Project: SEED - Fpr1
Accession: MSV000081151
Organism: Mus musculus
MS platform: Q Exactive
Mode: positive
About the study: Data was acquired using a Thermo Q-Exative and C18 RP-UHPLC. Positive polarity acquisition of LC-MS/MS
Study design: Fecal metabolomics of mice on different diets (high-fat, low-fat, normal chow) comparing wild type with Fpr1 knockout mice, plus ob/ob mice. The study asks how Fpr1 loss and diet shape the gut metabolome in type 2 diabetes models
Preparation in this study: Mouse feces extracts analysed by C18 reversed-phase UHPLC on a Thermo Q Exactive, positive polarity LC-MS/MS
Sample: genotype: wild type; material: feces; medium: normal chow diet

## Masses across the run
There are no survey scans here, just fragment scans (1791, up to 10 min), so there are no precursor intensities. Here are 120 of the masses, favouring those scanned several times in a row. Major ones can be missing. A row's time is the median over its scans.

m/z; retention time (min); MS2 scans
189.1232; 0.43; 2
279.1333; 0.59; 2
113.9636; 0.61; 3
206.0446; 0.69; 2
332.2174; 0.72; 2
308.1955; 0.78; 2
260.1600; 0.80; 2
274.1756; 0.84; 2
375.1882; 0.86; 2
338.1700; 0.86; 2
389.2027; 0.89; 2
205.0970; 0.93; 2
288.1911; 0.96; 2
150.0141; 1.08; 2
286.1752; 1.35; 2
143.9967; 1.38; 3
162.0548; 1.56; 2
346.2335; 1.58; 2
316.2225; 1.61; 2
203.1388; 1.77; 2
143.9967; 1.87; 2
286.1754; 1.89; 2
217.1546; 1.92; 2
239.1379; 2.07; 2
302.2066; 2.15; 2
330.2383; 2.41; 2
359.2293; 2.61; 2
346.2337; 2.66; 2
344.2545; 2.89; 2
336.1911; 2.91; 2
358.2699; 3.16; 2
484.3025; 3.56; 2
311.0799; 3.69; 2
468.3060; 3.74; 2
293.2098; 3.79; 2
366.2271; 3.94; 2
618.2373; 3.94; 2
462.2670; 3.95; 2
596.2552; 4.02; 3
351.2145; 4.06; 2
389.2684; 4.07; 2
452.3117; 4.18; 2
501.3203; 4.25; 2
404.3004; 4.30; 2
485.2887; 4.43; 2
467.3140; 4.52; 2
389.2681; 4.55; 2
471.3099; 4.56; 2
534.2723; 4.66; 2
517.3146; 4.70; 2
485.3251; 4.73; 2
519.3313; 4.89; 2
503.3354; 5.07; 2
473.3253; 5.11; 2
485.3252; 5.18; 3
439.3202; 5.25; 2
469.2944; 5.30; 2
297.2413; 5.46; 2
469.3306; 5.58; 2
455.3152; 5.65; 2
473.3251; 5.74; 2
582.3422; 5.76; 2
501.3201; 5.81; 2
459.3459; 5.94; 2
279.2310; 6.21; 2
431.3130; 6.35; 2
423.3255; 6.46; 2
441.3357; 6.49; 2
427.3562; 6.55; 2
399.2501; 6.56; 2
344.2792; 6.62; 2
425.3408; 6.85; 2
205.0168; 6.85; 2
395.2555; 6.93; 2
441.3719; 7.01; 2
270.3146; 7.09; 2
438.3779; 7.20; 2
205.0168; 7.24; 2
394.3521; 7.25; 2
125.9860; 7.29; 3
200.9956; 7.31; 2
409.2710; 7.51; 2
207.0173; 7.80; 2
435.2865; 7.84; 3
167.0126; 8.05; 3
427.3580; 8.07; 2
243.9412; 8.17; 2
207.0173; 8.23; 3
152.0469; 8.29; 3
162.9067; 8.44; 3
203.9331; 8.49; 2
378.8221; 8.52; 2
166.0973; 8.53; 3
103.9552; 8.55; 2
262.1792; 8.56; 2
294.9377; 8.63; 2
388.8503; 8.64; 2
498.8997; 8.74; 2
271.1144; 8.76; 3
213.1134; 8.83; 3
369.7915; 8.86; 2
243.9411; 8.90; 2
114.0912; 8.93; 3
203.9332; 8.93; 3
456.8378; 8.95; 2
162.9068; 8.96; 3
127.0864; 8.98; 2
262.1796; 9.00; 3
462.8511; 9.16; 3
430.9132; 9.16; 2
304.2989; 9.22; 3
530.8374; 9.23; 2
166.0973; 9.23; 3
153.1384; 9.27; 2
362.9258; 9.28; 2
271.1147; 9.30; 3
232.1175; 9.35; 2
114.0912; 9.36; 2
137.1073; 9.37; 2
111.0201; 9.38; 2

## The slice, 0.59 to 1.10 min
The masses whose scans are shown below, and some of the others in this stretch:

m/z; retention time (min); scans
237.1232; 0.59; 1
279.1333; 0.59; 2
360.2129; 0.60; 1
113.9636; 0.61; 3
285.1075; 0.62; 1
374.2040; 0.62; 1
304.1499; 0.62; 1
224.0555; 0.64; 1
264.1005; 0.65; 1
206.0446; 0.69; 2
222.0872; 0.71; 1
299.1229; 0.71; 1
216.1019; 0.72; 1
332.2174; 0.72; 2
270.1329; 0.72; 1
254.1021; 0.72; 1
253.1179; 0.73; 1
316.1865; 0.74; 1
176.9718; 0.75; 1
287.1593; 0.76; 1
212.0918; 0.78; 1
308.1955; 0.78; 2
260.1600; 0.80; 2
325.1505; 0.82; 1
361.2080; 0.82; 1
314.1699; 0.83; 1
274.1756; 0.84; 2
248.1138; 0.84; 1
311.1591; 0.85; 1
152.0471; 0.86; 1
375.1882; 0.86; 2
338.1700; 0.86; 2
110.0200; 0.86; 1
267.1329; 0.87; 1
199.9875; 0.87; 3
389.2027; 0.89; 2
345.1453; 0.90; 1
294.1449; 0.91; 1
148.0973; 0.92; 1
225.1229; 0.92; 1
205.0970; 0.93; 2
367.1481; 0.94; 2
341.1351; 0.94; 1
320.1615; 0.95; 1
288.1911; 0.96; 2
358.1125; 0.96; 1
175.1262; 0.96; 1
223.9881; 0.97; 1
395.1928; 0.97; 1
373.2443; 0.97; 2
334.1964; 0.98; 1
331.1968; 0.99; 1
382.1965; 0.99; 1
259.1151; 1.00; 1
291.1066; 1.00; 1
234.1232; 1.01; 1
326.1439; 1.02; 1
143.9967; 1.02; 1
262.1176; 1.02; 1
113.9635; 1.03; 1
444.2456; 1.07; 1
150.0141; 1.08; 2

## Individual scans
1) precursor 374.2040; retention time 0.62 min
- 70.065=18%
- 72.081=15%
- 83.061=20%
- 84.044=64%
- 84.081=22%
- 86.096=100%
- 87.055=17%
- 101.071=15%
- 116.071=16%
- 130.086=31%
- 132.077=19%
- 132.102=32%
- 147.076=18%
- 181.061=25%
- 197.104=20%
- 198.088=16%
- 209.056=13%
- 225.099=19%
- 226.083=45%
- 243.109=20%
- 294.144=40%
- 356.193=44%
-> Ion C15H28N5O6+, likely [M+H]+ of C15H27N5O6; structure open. (p = 0.98).
Annotated peaks:
  70.065 = C4H8N+
  72.081 = C4H10N+
  83.061 = C4H7N2+
  84.044 = C4H6NO+
  84.081 = C5H10N+
  86.096 = C5H12N+
  87.055 = C3H7N2O+
  101.071 = C4H9N2O+
  116.071 = C5H10NO2+
  130.086 = C6H12NO2+
  132.077 = C4H10N3O2+
  132.102 = C6H14NO2+
  147.076 = C5H11N2O3+
  181.061 = C8H9N2O3+ (loss of C7H19N3O3)
  197.104 = C8H13N4O2+ (loss of C7H15NO4)
  198.088 = C8H12N3O3+ (loss of C7H16N2O3)
  225.099 = C9H13N4O3+ (loss of C6H15NO3)
  226.083 = C9H12N3O4+ (loss of C6H16N2O2)
  243.109 = C9H15N4O4+ (loss of C6H13NO2)
  294.144 = C14H20N3O4+
  356.193 = C15H26N5O5+ (loss of H2O)

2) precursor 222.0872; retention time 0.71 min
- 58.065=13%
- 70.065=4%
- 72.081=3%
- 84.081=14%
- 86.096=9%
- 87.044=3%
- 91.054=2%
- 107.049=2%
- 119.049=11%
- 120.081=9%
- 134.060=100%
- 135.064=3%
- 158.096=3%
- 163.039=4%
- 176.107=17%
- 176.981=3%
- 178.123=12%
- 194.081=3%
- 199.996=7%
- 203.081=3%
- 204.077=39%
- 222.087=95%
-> Ion C10H12N3O3+, likely [M+H]+ of C10H11N3O3; structure open. (p = 0.82).
Annotated peaks:
  58.065 = C3H8N+ (loss of C7H4N2O3)
  119.049 = C8H7O+ (loss of C2H5N3O2)
  120.081 = C8H10N+ (loss of C2H2N2O3)
  134.060 = C8H8NO+ (loss of C2H4N2O2)
  163.039 = C9H7O3+ (loss of CH5N3)
  204.077 = C10H10N3O2+ (loss of H2O)
  222.087 = precursor

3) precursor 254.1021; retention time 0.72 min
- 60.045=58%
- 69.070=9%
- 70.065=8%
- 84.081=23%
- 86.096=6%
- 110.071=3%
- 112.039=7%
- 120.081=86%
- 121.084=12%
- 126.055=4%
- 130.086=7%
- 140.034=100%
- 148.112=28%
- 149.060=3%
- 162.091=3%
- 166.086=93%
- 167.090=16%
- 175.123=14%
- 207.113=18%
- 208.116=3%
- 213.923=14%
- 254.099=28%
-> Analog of Ser-phe (NC(CO)C(=O)NC(Cc1ccccc1)C(=O)O); mass difference +0.9840, +O -HN. So [M+H]+ of C12H15NO5. The formula is firmer than the structure.
Annotated peaks:
  60.045 = C2H6NO+ (loss of C10H10O4)
  69.070 = C5H9+ (loss of C7H7NO5)
  70.065 = C4H8N+ (loss of C8H8O5)
  84.081 = C5H10N+ (loss of C7H6O5)
  86.096 = C5H12N+ (loss of C7H4O5)
  120.081 = C8H10N+ (loss of C4H6O5)
  130.086 = C6H12NO2+ (loss of C6H4O3)
  140.034 = C6H6NO3+ (loss of C6H10O2)
  149.060 = C9H9O2+ (loss of C3H7NO3)
  162.091 = C10H12NO+ (loss of C2H4O4)
  166.086 = C9H12NO2+ (loss of C3H4O3)

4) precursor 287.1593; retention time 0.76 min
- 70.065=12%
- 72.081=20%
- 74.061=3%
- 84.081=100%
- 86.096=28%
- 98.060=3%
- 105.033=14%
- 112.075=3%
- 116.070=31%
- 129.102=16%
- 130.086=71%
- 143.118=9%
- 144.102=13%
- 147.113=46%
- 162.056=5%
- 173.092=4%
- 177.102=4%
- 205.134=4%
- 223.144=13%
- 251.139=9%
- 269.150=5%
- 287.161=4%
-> Ion C13H23N2O5+, likely [M+H]+ of C13H22N2O5; structure open. (p = 0.75).
Annotated peaks:
  70.065 = C4H8N+
  72.081 = C4H10N+
  84.081 = C5H10N+
  86.096 = C5H12N+
  105.033 = C7H5O+
  116.070 = C5H10NO2+ (loss of C8H13NO3)
  129.102 = C6H13N2O+ (loss of C7H10O4)
  130.086 = C6H12NO2+ (loss of C7H11NO3)
  143.118 = C7H15N2O+ (loss of C6H8O4)
  144.102 = C7H14NO2+ (loss of C6H9NO3)
  147.113 = C6H15N2O2+ (loss of C7H8O3)
  177.102 = C10H13N2O+
  205.134 = C12H17N2O+
  223.144 = C12H19N2O2+ (loss of CH2O2 + H2O)
  251.139 = C13H19N2O3+ (loss of 2 H2O)
  269.150 = C13H21N2O4+ (loss of H2O)
  287.161 = precursor

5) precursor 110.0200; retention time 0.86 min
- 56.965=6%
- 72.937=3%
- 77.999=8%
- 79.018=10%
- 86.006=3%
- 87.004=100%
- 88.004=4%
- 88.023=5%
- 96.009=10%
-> Reads as inorganic or metal-containing ion. (p = 0.81)

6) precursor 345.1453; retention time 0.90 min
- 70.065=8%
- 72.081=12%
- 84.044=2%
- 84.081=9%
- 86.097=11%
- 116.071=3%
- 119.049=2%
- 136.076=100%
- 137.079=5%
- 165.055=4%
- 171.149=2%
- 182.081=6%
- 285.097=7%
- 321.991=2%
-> Formula C18H20N2O5, ion [M+H]+. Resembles Tyr-Tyr (NC(Cc1ccc(O)cc1)C(O)=NC(Cc1ccc(O)cc1)C(=O)O) but not peak for peak; possibly an isomer.
Annotated peaks:
  119.049 = C8H7O+
  136.076 = C8H10NO+
  165.055 = C9H9O3+ (loss of C9H12N2O2)
  182.081 = C9H12NO3+ (loss of C9H9NO2)

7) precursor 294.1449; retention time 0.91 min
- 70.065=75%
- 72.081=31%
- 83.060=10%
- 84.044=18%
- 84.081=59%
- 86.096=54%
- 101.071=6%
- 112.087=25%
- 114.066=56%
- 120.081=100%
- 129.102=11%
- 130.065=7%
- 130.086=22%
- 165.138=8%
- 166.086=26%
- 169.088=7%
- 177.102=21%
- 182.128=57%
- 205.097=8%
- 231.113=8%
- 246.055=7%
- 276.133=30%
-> Ion C14H20N3O4+, likely [M+H]+ of C14H19N3O4; structure open. (p = 0.95).
Possible structures for C14H19N3O4 [M+H]+ (probability):
  0.11 Gln-Phe, NC(=O)CCC(N)C(=O)NC(Cc1ccccc1)C(=O)O
  0.89 other
Annotated peaks:
  70.065 = C4H8N+
  72.081 = C4H10N+
  83.060 = C4H7N2+
  84.044 = C4H6NO+
  84.081 = C5H10N+
  86.096 = C5H12N+
  101.071 = C4H9N2O+ (loss of C10H11NO3)
  112.087 = C5H10N3+ (loss of C9H10O4)
  114.066 = C4H8N3O+ (loss of C10H12O3)
  120.081 = C8H10N+ (loss of C6H10N2O4)
  129.102 = C6H13N2O+ (loss of C8H7NO3)
  130.065 = C9H8N+ (loss of C5H12N2O4)
  130.086 = C6H12NO2+ (loss of C8H8N2O2)
  165.138 = C10H17N2+ (loss of C4H3NO4)
  166.086 = C9H12NO2+ (loss of C5H8N2O2)
  177.102 = C10H13N2O+ (loss of C4H7NO3)
  182.128 = C9H16N3O+ (loss of C5H4O3)
  205.097 = C11H13N2O2+ (loss of C3H7NO2)
  231.113 = C13H15N2O2+ (loss of CH5NO2)

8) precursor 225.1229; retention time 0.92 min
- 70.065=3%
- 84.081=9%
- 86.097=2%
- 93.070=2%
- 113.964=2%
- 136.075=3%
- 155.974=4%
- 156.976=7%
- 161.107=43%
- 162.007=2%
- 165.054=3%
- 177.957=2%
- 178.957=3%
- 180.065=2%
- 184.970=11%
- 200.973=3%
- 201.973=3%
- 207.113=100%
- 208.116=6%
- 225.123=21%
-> Ion C11H17N2O3+, likely [M+H]+ of C11H16N2O3; structure open. (p = 0.89).
Annotated peaks:
  84.081 = C5H10N+ (loss of C6H7NO3)
  161.107 = C10H13N2+ (loss of CH2O2 + H2O)
  207.113 = C11H15N2O2+ (loss of H2O)
  225.123 = precursor

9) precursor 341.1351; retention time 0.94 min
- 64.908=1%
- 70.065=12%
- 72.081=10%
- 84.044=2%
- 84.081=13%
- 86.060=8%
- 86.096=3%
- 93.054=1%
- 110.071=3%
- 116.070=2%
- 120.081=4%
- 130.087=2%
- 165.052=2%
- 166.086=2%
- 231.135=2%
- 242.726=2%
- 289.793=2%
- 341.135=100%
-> By mass alone: 130.087 C6H12NO2+, 120.081 C8H10N+, 116.070 C5H10NO2+, 110.071 C5H8N3+, 86.096 C5H12N+, 86.060 C4H8NO+, 84.081 C5H10N+, 84.044 C4H6NO+, 72.081 C4H10N+, 70.065 C4H8N+. Formula candidates: C16H17N6O3+, score 0.49. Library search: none.

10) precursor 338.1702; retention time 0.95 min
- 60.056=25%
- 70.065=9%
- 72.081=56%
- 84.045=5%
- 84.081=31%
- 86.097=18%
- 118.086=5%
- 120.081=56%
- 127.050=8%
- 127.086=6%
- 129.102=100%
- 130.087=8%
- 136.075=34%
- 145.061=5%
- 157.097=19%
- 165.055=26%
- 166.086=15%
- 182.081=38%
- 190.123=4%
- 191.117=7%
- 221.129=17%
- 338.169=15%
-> [M+H]+ of C16H23N3O5; a weak lead is Val-Gly-Tyr, CC(C)C(N)C(=O)NCC(=O)NC(Cc1ccc(O)cc1)C(=O)O or something close to it. (p = 0.52).
Possible structures for C16H23N3O5 [M+H]+ (probability):
  0.34 Val-Gly-Tyr, CC(C)C(N)C(=O)NCC(=O)NC(Cc1ccc(O)cc1)C(=O)O
  0.08 Gly-Val-Tyr, CC(C)C(NC(=O)CN)C(=O)NC(Cc1ccc(O)cc1)C(=O)O
  0.58 other
Annotated peaks:
  70.065 = C4H8N+
  72.081 = C4H10N+
  84.045 = C4H6NO+
  84.081 = C5H10N+
  86.097 = C5H12N+
  118.086 = C5H12NO2+
  120.081 = C8H10N+
  127.050 = C5H7N2O2+
  127.086 = C6H11N2O+
  129.102 = C6H13N2O+
  130.087 = C6H12NO2+
  136.075 = C8H10NO+
  145.061 = C5H9N2O3+ (loss of C11H15NO2)
  157.097 = C7H13N2O2+ (loss of C9H11NO3)
  165.055 = C9H9O3+ (loss of C7H15N3O2)
  166.086 = C9H12NO2+ (loss of C7H12N2O3)
  182.081 = C9H12NO3+ (loss of C7H12N2O2)
  190.123 = C12H16NO+ (loss of C4H8N2O4)
  191.117 = C11H15N2O+ (loss of C5H9NO4)
  221.129 = C12H17N2O2+ (loss of C4H7NO3)
  338.169 = precursor

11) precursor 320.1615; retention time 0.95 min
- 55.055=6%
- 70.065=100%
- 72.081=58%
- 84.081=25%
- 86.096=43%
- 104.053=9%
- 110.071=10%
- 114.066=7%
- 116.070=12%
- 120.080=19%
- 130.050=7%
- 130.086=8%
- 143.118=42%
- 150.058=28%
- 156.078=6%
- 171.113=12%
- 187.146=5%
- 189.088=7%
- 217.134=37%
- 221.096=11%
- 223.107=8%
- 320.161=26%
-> Ion C13H26N3O4S+, likely [M+H]+ of C13H25N3O4S; structure open. (p = 0.95).
Possible structures for C13H25N3O4S [M+H]+ (probability):
  0.28 Val-Ala-Met, CSCCC(NC(=O)C(C)NC(=O)C(N)C(C)C)C(=O)O
  0.72 other
Annotated peaks:
  55.055 = C4H7+
  70.065 = C4H8N+
  72.081 = C4H10N+
  84.081 = C5H10N+
  86.096 = C5H12N+
  104.053 = C4H10NS+
  110.071 = C5H8N3+
  114.066 = C4H8N3O+
  116.070 = C5H10NO2+
  120.080 = C8H10N+
  130.050 = C5H8NO3+ (loss of C8H18N2OS)
  130.086 = C6H12NO2+ (loss of C7H14N2O2S)
  143.118 = C7H15N2O+ (loss of C6H11NO3S)
  150.058 = C5H12NO2S+ (loss of C8H14N2O2)
  171.113 = C8H15N2O2+ (loss of C5H11NO2S)
  189.088 = C7H13N2O4+ (loss of C6H13NS)
  217.134 = C13H17N2O+
  221.096 = C8H17N2O3S+ (loss of C5H9NO)
  223.107 = C11H15N2O3+
  320.161 = precursor

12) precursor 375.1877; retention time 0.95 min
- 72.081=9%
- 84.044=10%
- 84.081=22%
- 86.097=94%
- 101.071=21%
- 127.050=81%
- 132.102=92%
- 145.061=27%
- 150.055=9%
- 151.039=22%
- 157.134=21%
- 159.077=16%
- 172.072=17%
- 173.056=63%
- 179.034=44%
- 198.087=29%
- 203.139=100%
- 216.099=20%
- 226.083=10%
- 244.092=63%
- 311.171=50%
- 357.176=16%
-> Ion C15H27N4O7+, likely [M+H]+ of C15H26N4O7; structure open. (p = 0.97).
Annotated peaks:
  72.081 = C4H10N+
  84.044 = C4H6NO+
  84.081 = C5H10N+
  86.097 = C5H12N+
  101.071 = C4H9N2O+
  127.050 = C5H7N2O2+
  132.102 = C6H14NO2+
  145.061 = C5H9N2O3+
  150.055 = C8H8NO2+
  151.039 = C8H7O3+
  157.134 = C8H17N2O+
  159.077 = C6H11N2O3+
  172.072 = C6H10N3O3+
  173.056 = C6H9N2O4+
  179.034 = C9H7O4+
  198.087 = C8H12N3O3+ (loss of C7H15NO4)
  203.139 = C9H19N2O3+ (loss of C6H8N2O4)
  216.099 = C8H14N3O4+ (loss of C7H13NO3)
  244.092 = C9H14N3O5+ (loss of C6H13NO2)
  311.171 = C14H23N4O4+ (loss of CH2O2 + H2O)
  357.176 = C15H25N4O6+ (loss of H2O)

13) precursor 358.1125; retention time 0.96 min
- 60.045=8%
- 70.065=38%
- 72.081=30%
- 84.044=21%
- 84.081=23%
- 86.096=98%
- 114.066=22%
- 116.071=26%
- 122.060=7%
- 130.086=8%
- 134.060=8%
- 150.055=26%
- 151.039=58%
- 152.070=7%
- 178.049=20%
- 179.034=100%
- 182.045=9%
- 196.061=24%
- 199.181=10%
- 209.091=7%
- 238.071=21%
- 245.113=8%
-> Composition C15H20NO9+; not identified further. (p = 1.00).
Annotated peaks:
  60.045 = C2H6NO+
  70.065 = C4H8N+
  72.081 = C4H10N+
  84.044 = C4H6NO+
  84.081 = C5H10N+
  86.096 = C5H12N+
  116.071 = C5H10NO2+
  122.060 = C7H8NO+
  130.086 = C6H12NO2+
  134.060 = C8H8NO+
  150.055 = C8H8NO2+
  151.039 = C8H7O3+
  152.070 = C8H10NO2+
  178.049 = C9H8NO3+ (loss of C6H12O6)
  179.034 = C9H7O4+ (loss of C6H13NO5)
  182.045 = C8H8NO4+ (loss of C7H12O5)
  196.061 = C9H10NO4+ (loss of C6H10O5)
  238.071 = C11H12NO5+ (loss of C4H8O4)

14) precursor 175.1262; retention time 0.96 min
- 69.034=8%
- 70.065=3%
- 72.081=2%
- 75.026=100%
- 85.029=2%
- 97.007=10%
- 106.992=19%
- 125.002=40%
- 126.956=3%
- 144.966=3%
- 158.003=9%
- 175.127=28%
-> Ion C8H19N2S+, likely [M+H]+ of C8H18N2S; structure open. (p = 0.72).
Possible structures for C8H18N2S [M+H]+ (probability):
  0.39 N-(2-methylsulfanylethyl)piperidin-4-amine, CSCCNC1CCNCC1
  0.61 other
Annotated peaks:
  75.026 = C3H7S+ (loss of C5H12N2)
  175.127 = precursor

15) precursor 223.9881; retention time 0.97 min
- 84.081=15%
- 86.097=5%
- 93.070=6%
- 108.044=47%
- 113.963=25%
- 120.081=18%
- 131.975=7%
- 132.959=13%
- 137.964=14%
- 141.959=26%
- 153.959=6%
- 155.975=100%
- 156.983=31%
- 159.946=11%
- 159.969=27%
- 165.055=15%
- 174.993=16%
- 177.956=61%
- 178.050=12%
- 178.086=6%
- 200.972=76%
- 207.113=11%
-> Reads as inorganic or metal-containing ion. (p = 0.80)

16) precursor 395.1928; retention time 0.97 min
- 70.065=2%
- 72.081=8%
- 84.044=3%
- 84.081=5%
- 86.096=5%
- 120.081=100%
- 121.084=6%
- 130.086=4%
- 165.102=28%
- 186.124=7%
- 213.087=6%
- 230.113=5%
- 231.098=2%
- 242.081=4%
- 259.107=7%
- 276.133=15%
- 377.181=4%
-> [M+H]+ of C18H26N4O6; probably Phe-Gln-Thr, CC(O)C(NC(=O)C(CCC(N)=O)NC(=O)C(N)Cc1ccccc1)C(=O)O or a near isomer. (p = 0.71).
Annotated peaks:
  72.081 = C4H10N+
  84.081 = C5H10N+
  86.096 = C5H12N+
  120.081 = C8H10N+
  130.086 = C6H12NO2+
  165.102 = C9H13N2O+
  186.124 = C8H16N3O2+
  213.087 = C9H13N2O4+ (loss of C9H14N2O2)
  230.113 = C9H16N3O4+ (loss of C9H11NO2)
  259.107 = C14H15N2O3+ (loss of C4H12N2O3)
  276.133 = C14H18N3O3+ (loss of C4H9NO3)

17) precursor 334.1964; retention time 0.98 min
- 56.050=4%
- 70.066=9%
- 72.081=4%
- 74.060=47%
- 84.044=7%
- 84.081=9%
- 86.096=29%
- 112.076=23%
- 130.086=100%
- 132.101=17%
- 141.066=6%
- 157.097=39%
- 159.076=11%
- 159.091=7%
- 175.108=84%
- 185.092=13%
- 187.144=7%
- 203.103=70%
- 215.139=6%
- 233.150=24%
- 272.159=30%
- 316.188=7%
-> [M+H]+ of C14H27N3O6; a weak lead is Thr-Thr-Leu, CC(C)CC(NC(=O)C(NC(=O)C(N)C(C)O)C(C)O)C(=O)O or something close to it. (p = 0.51).
Possible structures for C14H27N3O6 [M+H]+ (probability):
  0.15 Thr-Thr-Leu, CC(C)CC(NC(=O)C(NC(=O)C(N)C(C)O)C(C)O)C(=O)O
  0.11 Thr-Thr-Ile, CCC(C)C(NC(=O)C(NC(=O)C(N)C(C)O)C(C)O)C(=O)O
  0.74 other
Annotated peaks:
  70.066 = C4H8N+
  74.060 = C3H8NO+
  84.044 = C4H6NO+
  84.081 = C5H10N+
  86.096 = C5H12N+
  112.076 = C6H10NO+
  130.086 = C6H12NO2+
  132.101 = C6H14NO2+
  141.066 = C6H9N2O2+ (loss of C8H19NO4)
  157.097 = C7H13N2O2+ (loss of C7H15NO4)
  159.076 = C6H11N2O3+ (loss of C8H17NO3)
  159.091 = C10H11N2+
  175.108 = C7H15N2O3+ (loss of C7H13NO3)
  185.092 = C8H13N2O3+ (loss of C6H15NO3)
  187.144 = C9H19N2O2+ (loss of C5H9NO4)
  203.103 = C8H15N2O4+ (loss of C6H13NO2)
  215.139 = C10H19N2O3+ (loss of C4H9NO3)
  233.150 = C10H21N2O4+ (loss of C4H7NO2)

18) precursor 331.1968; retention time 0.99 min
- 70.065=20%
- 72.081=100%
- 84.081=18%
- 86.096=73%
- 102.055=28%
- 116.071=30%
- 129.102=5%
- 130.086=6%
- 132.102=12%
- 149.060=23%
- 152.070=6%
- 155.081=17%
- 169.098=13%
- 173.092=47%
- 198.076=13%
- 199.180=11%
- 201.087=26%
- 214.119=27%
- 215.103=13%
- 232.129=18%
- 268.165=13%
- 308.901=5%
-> Ion C14H27N4O5+, likely [M+H]+ of C14H26N4O5; structure open. (p = 0.71).
Annotated peaks:
  70.065 = C4H8N+
  72.081 = C4H10N+
  84.081 = C5H10N+
  86.096 = C5H12N+
  102.055 = C4H8NO2+
  116.071 = C5H10NO2+
  129.102 = C6H13N2O+
  130.086 = C6H12NO2+
  132.102 = C6H14NO2+ (loss of C8H13N3O3)
  149.060 = C9H9O2+
  152.070 = C8H10NO2+ (loss of C6H17N3O3)
  155.081 = C7H11N2O2+ (loss of C7H16N2O3)
  169.098 = C8H13N2O2+ (loss of C6H14N2O3)
  173.092 = C7H13N2O3+ (loss of C7H14N2O2)
  198.076 = C9H12NO4+ (loss of C5H15N3O)
  199.180 = C11H23N2O+ (loss of C3H4N2O4)
  201.087 = C8H13N2O4+ (loss of C6H14N2O)
  214.119 = C9H16N3O3+ (loss of C5H11NO2)
  215.103 = C9H15N2O4+ (loss of C5H12N2O)
  232.129 = C9H18N3O4+ (loss of C5H9NO)
  268.165 = C13H22N3O3+ (loss of CH5NO2)

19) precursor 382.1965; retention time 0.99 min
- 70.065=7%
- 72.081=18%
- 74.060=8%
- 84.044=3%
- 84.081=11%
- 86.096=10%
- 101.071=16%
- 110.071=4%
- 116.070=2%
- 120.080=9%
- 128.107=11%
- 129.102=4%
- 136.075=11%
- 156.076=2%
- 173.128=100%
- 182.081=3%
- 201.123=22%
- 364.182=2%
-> [M+H]+ of C18H27N3O6; a weak lead is Thr-Val-Tyr, CC(C)C(NC(=O)C(N)C(C)O)C(=O)NC(Cc1ccc(O)cc1)C(=O)O or something close to it. (p = 0.52).
Possible structures for C18H27N3O6 [M+H]+ (probability):
  0.20 Thr-Val-Tyr, CC(C)C(NC(=O)C(N)C(C)O)C(=O)NC(Cc1ccc(O)cc1)C(=O)O
  0.05 Val-Thr-Tyr, CC(C)C(N)C(=O)NC(C(=O)NC(Cc1ccc(O)cc1)C(=O)O)C(C)O
  0.05 Ser-Ile-Tyr, CCC(C)C(NC(=O)C(N)CO)C(=O)NC(Cc1ccc(O)cc1)C(=O)O
  0.70 other
Annotated peaks:
  70.065 = C4H8N+
  72.081 = C4H10N+
  74.060 = C3H8NO+
  84.081 = C5H10N+
  86.096 = C5H12N+
  101.071 = C4H9N2O+
  120.080 = C8H10N+
  128.107 = C7H14NO+
  136.075 = C8H10NO+
  173.128 = C8H17N2O2+
  201.123 = C9H17N2O3+ (loss of C9H11NO3)

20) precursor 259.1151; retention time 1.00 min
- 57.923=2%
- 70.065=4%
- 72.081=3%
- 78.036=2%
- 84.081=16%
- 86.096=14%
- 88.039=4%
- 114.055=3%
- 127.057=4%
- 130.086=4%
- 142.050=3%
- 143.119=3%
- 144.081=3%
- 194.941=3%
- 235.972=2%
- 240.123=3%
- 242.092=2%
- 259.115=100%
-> By mass alone: 130.086 C6H12NO2+, 114.055 C5H8NO2+, 88.039 C3H6NO2+, 86.096 C5H12N+, 84.081 C5H10N+, 72.081 C4H10N+, 70.065 C4H8N+. Formula candidates: C11H16N4NaO2+, score 0.11. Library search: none.

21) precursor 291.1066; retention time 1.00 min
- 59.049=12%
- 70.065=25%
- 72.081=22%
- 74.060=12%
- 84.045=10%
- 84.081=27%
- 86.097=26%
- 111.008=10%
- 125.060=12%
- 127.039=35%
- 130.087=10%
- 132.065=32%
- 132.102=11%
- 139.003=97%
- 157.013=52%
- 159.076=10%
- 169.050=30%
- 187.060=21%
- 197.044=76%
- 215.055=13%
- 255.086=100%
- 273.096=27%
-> Neutral losses: H2O to 273.096, 2 H2O to 255.086. By mass alone: 159.076 C6H11N2O3+, 132.102 C6H14NO2+, 132.065 C5H10NO3+, 130.087 C6H12NO2+, 127.039 C6H7O3+, 125.060 C7H9O2+, 111.008 C5H3O3+, 86.097 C5H12N+, 84.081 C5H10N+, 84.045 C4H6NO+, 74.060 C3H8NO+, 72.081 C4H10N+, 70.065 C4H8N+, 59.049 C3H7O+. Formula: undetermined. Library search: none.

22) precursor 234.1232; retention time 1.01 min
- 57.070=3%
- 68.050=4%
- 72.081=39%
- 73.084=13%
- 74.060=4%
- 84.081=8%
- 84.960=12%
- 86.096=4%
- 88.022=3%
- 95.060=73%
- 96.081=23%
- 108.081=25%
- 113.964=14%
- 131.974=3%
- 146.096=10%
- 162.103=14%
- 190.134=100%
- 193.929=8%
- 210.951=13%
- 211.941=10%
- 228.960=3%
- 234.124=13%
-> Ion formula probably C12H16N3O2+. (p = 0.65).
Possible structures for C12H15N3O2 [M+H]+ (probability):
  0.41 Cc1ccc(C)n1C(Cc1cnc[nH]1)C(=O)O
  0.09 Cc1cc(C(=O)O)c(C)n1CCc1cnc[nH]1
  0.50 other
Annotated peaks:
  68.050 = C4H6N+ (loss of C8H10N2O2)
  72.081 = C4H10N+ (loss of C8H6N2O2)
  74.060 = C3H8NO+ (loss of C9H8N2O)
  84.081 = C5H10N+ (loss of C7H6N2O2)
  86.096 = C5H12N+ (loss of C7H4N2O2)
  95.060 = C5H7N2+ (loss of C7H9NO2)
  96.081 = C6H10N+ (loss of C6H6N2O2)
  108.081 = C7H10N+ (loss of C5H6N2O2)
  146.096 = C10H12N+ (loss of C2H4N2O2)
  162.103 = C9H12N3+ (loss of C3H4O2)
  190.134 = C11H16N3+ (loss of CO2)
  234.124 = precursor

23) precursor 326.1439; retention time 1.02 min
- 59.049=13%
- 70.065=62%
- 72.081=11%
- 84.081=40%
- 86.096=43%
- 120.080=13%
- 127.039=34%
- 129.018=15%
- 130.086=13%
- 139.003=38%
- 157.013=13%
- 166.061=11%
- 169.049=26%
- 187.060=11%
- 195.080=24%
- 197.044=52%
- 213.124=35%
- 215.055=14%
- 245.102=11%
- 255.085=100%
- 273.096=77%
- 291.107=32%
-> Composition C12H24NO9+; not identified further. (p = 0.99).
Annotated peaks:
  59.049 = C3H7O+
  127.039 = C6H7O3+
  129.018 = C5H5O4+
  157.013 = C6H5O5+
  169.049 = C8H9O4+
  197.044 = C9H9O5+
  215.055 = C9H11O6+
  245.102 = C11H17O6+
  255.085 = C12H15O6+
  273.096 = C12H17O7+ (loss of 2 H2O + NH3)
  291.107 = C12H19O8+ (loss of H2O + NH3)

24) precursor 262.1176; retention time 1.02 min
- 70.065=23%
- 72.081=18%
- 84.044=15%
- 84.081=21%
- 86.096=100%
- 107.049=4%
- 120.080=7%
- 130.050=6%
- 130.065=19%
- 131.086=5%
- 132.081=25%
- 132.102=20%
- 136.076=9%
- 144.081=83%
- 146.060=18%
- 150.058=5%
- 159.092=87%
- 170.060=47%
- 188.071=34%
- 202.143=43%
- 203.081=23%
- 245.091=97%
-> [M+H]+ of C13H15N3O3; probably Trp-gly, NC(Cc1c[nH]c2ccccc12)C(=O)NCC(=O)O or a near isomer. (p = 0.77).
Annotated peaks:
  70.065 = C4H8N+ (loss of C9H8N2O3)
  72.081 = C4H10N+ (loss of C9H6N2O3)
  84.044 = C4H6NO+ (loss of C9H10N2O2)
  84.081 = C5H10N+ (loss of C8H6N2O3)
  86.096 = C5H12N+ (loss of C8H4N2O3)
  107.049 = C7H7O+ (loss of C6H9N3O2)
  120.080 = C8H10N+ (loss of C5H6N2O3)
  130.050 = C5H8NO3+ (loss of C8H8N2)
  130.065 = C9H8N+ (loss of C4H8N2O3)
  131.086 = C10H11+ (loss of C3H5N3O3)
  132.081 = C9H10N+ (loss of C4H6N2O3)
  136.076 = C8H10NO+ (loss of C5H6N2O2)
  144.081 = C10H10N+ (loss of C3H6N2O3)
  146.060 = C9H8NO+ (loss of C4H8N2O2)
  159.092 = C10H11N2+ (loss of C3H5NO3)
  170.060 = C11H8NO+ (loss of C2H8N2O2)
  188.071 = C11H10NO2+ (loss of C2H6N2O)
  203.081 = C11H11N2O2+ (loss of C2H5NO)
  245.091 = C13H13N2O3+ (loss of NH3)

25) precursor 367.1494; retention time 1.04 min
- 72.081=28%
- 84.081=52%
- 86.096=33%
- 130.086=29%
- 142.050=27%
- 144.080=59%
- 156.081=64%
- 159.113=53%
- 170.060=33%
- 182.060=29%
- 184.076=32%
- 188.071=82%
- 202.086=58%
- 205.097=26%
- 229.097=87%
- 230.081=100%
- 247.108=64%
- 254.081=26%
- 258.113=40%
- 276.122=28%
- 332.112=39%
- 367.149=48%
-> Neutral losses: H2O + NH3 to 332.112, C6H10O5 to 205.097. Formula candidates: C17H23N2O7+, score 0.91. Top candidate: [M+H]+ of C17H22N2O7. Assuming C17H23N2O7+: fragments: 332.112 C17H18NO6+, 258.113 C15H16NO3+, 254.081 C15H12NO3+, 247.108 C13H15N2O3+, 230.081 C13H12NO3+, 229.097 C13H13N2O2+, 205.097 C11H13N2O2+, 202.086 C12H12NO2+, 188.071 C11H10NO2+, 184.076 C12H10NO+, 182.060 C12H8NO+, 170.060 C11H8NO+, 159.113 C7H15N2O2+, 156.081 C11H10N+, 144.080 C10H10N+, 142.050 C6H8NO3+, 130.086 C6H12NO2+, 86.096 C5H12N+, 84.081 C5H10N+, 72.081 C4H10N+. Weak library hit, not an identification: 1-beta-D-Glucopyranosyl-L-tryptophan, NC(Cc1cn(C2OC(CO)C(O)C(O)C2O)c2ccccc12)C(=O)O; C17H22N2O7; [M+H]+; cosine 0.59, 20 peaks.

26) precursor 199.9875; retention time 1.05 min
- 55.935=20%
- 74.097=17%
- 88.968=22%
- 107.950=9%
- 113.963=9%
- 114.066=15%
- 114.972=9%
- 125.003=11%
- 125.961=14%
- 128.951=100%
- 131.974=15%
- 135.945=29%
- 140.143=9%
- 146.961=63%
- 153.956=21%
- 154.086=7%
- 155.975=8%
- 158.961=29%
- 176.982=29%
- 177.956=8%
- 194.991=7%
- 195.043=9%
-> Reads as inorganic or metal-containing ion. (p = 0.80)

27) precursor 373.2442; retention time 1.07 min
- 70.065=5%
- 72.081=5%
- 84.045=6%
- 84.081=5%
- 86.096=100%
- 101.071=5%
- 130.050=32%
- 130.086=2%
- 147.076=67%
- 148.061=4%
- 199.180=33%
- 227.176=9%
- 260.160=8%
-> [M+H]+ of C17H32N4O5; a weak lead is Ile-Ile-Gln, CCC(C)C(N)C(=O)NC(C(=O)NC(CCC(N)=O)C(=O)O)C(C)CC or something close to it. (p = 0.52).
Possible structures for C17H32N4O5 [M+H]+ (probability):
  0.12 Ile-Ile-Gln, CCC(C)C(N)C(=O)NC(C(=O)NC(CCC(N)=O)C(=O)O)C(C)CC
  0.04 Ile-Leu-Gln, CCC(C)C(N)C(=O)NC(CC(C)C)C(=O)NC(CCC(N)=O)C(=O)O
  0.03 Leu-Leu-Gln, CC(C)CC(N)C(=O)NC(CC(C)C)C(=O)NC(CCC(N)=O)C(=O)O
  0.81 other
Annotated peaks:
  70.065 = C4H8N+
  72.081 = C4H10N+
  84.045 = C4H6NO+
  84.081 = C5H10N+
  86.096 = C5H12N+
  101.071 = C4H9N2O+
  130.050 = C5H8NO3+
  147.076 = C5H11N2O3+
  148.061 = C5H10NO4+
  199.180 = C11H23N2O+ (loss of C6H10N2O4)
  227.176 = C12H23N2O2+ (loss of C5H10N2O3)
  260.160 = C11H22N3O4+ (loss of C6H11NO)

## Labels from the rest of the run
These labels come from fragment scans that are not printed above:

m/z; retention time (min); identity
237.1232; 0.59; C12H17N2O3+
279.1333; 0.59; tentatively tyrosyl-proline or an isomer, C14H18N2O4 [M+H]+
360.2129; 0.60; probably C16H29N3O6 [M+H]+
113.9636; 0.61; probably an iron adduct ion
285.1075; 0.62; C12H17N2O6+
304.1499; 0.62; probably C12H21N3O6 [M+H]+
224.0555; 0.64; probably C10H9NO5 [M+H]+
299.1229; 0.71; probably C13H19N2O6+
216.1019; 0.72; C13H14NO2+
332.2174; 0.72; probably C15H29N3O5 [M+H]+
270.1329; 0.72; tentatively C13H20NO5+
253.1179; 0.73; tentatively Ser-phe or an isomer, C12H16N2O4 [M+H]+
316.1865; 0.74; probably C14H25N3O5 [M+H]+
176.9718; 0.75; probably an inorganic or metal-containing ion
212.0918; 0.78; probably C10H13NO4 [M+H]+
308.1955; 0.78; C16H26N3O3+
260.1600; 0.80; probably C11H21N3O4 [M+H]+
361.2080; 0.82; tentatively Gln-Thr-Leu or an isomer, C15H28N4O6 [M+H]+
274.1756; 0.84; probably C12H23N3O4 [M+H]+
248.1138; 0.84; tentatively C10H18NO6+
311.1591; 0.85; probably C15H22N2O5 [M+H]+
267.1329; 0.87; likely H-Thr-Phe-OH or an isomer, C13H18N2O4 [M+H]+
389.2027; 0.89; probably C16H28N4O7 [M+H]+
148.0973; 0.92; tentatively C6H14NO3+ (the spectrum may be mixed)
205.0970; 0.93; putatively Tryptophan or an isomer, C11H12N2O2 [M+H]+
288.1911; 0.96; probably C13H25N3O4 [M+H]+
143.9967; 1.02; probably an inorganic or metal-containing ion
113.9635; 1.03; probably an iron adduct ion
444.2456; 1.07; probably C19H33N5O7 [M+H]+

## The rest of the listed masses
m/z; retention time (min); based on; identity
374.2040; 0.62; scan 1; probably C15H27N5O6 [M+H]+
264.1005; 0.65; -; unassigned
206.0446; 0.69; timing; probably [M+H-H2O]+ of the molecule that gives 224.0555 (C10H9NO5)
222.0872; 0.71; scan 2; probably C10H11N3O3 [M+H]+
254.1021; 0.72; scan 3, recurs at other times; probably C12H15NO5 [M+H]+ (perhaps background, or a peak's tail)
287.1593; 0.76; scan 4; probably C13H22N2O5 [M+H]+
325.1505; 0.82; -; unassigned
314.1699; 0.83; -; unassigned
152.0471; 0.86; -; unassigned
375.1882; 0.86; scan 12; probably C15H26N4O7 [M+H]+
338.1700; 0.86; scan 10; tentatively Val-Gly-Tyr or an isomer, C16H23N3O5 [M+H]+
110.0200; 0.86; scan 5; probably an inorganic or metal-containing ion
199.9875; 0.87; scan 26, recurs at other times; probably an inorganic or metal-containing ion (perhaps background, or a peak's tail)
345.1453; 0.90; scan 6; tentatively Tyr-Tyr or an isomer, C18H20N2O5 [M+H]+
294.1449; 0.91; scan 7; probably C14H19N3O4 [M+H]+
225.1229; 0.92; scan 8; probably C11H16N2O3 [M+H]+
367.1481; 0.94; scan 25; unassigned
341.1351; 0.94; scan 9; unassigned
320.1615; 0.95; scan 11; probably C13H25N3O4S [M+H]+
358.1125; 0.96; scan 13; C15H20NO9+
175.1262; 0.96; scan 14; probably C8H18N2S [M+H]+
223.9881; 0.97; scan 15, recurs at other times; probably an inorganic or metal-containing ion (perhaps background, or a peak's tail)
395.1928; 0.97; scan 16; likely Phe-Gln-Thr or an isomer, C18H26N4O6 [M+H]+
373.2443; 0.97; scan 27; tentatively Ile-Ile-Gln or an isomer, C17H32N4O5 [M+H]+
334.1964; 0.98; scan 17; tentatively Thr-Thr-Leu or an isomer, C14H27N3O6 [M+H]+
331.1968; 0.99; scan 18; probably C14H26N4O5 [M+H]+
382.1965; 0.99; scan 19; tentatively Thr-Val-Tyr or an isomer, C18H27N3O6 [M+H]+
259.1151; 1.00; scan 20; unassigned
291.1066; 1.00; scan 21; unassigned
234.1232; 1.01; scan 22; tentatively C12H16N3O2+
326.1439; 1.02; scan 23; C12H24NO9+
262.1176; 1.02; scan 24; likely Trp-gly or an isomer, C13H15N3O3 [M+H]+
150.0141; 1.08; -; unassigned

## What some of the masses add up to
- At 0.64 min, 2 masses probably come from one molecule, C10H9NO5: 224.0555 [M+H]+ and 206.0446 [M+H-H2O]+.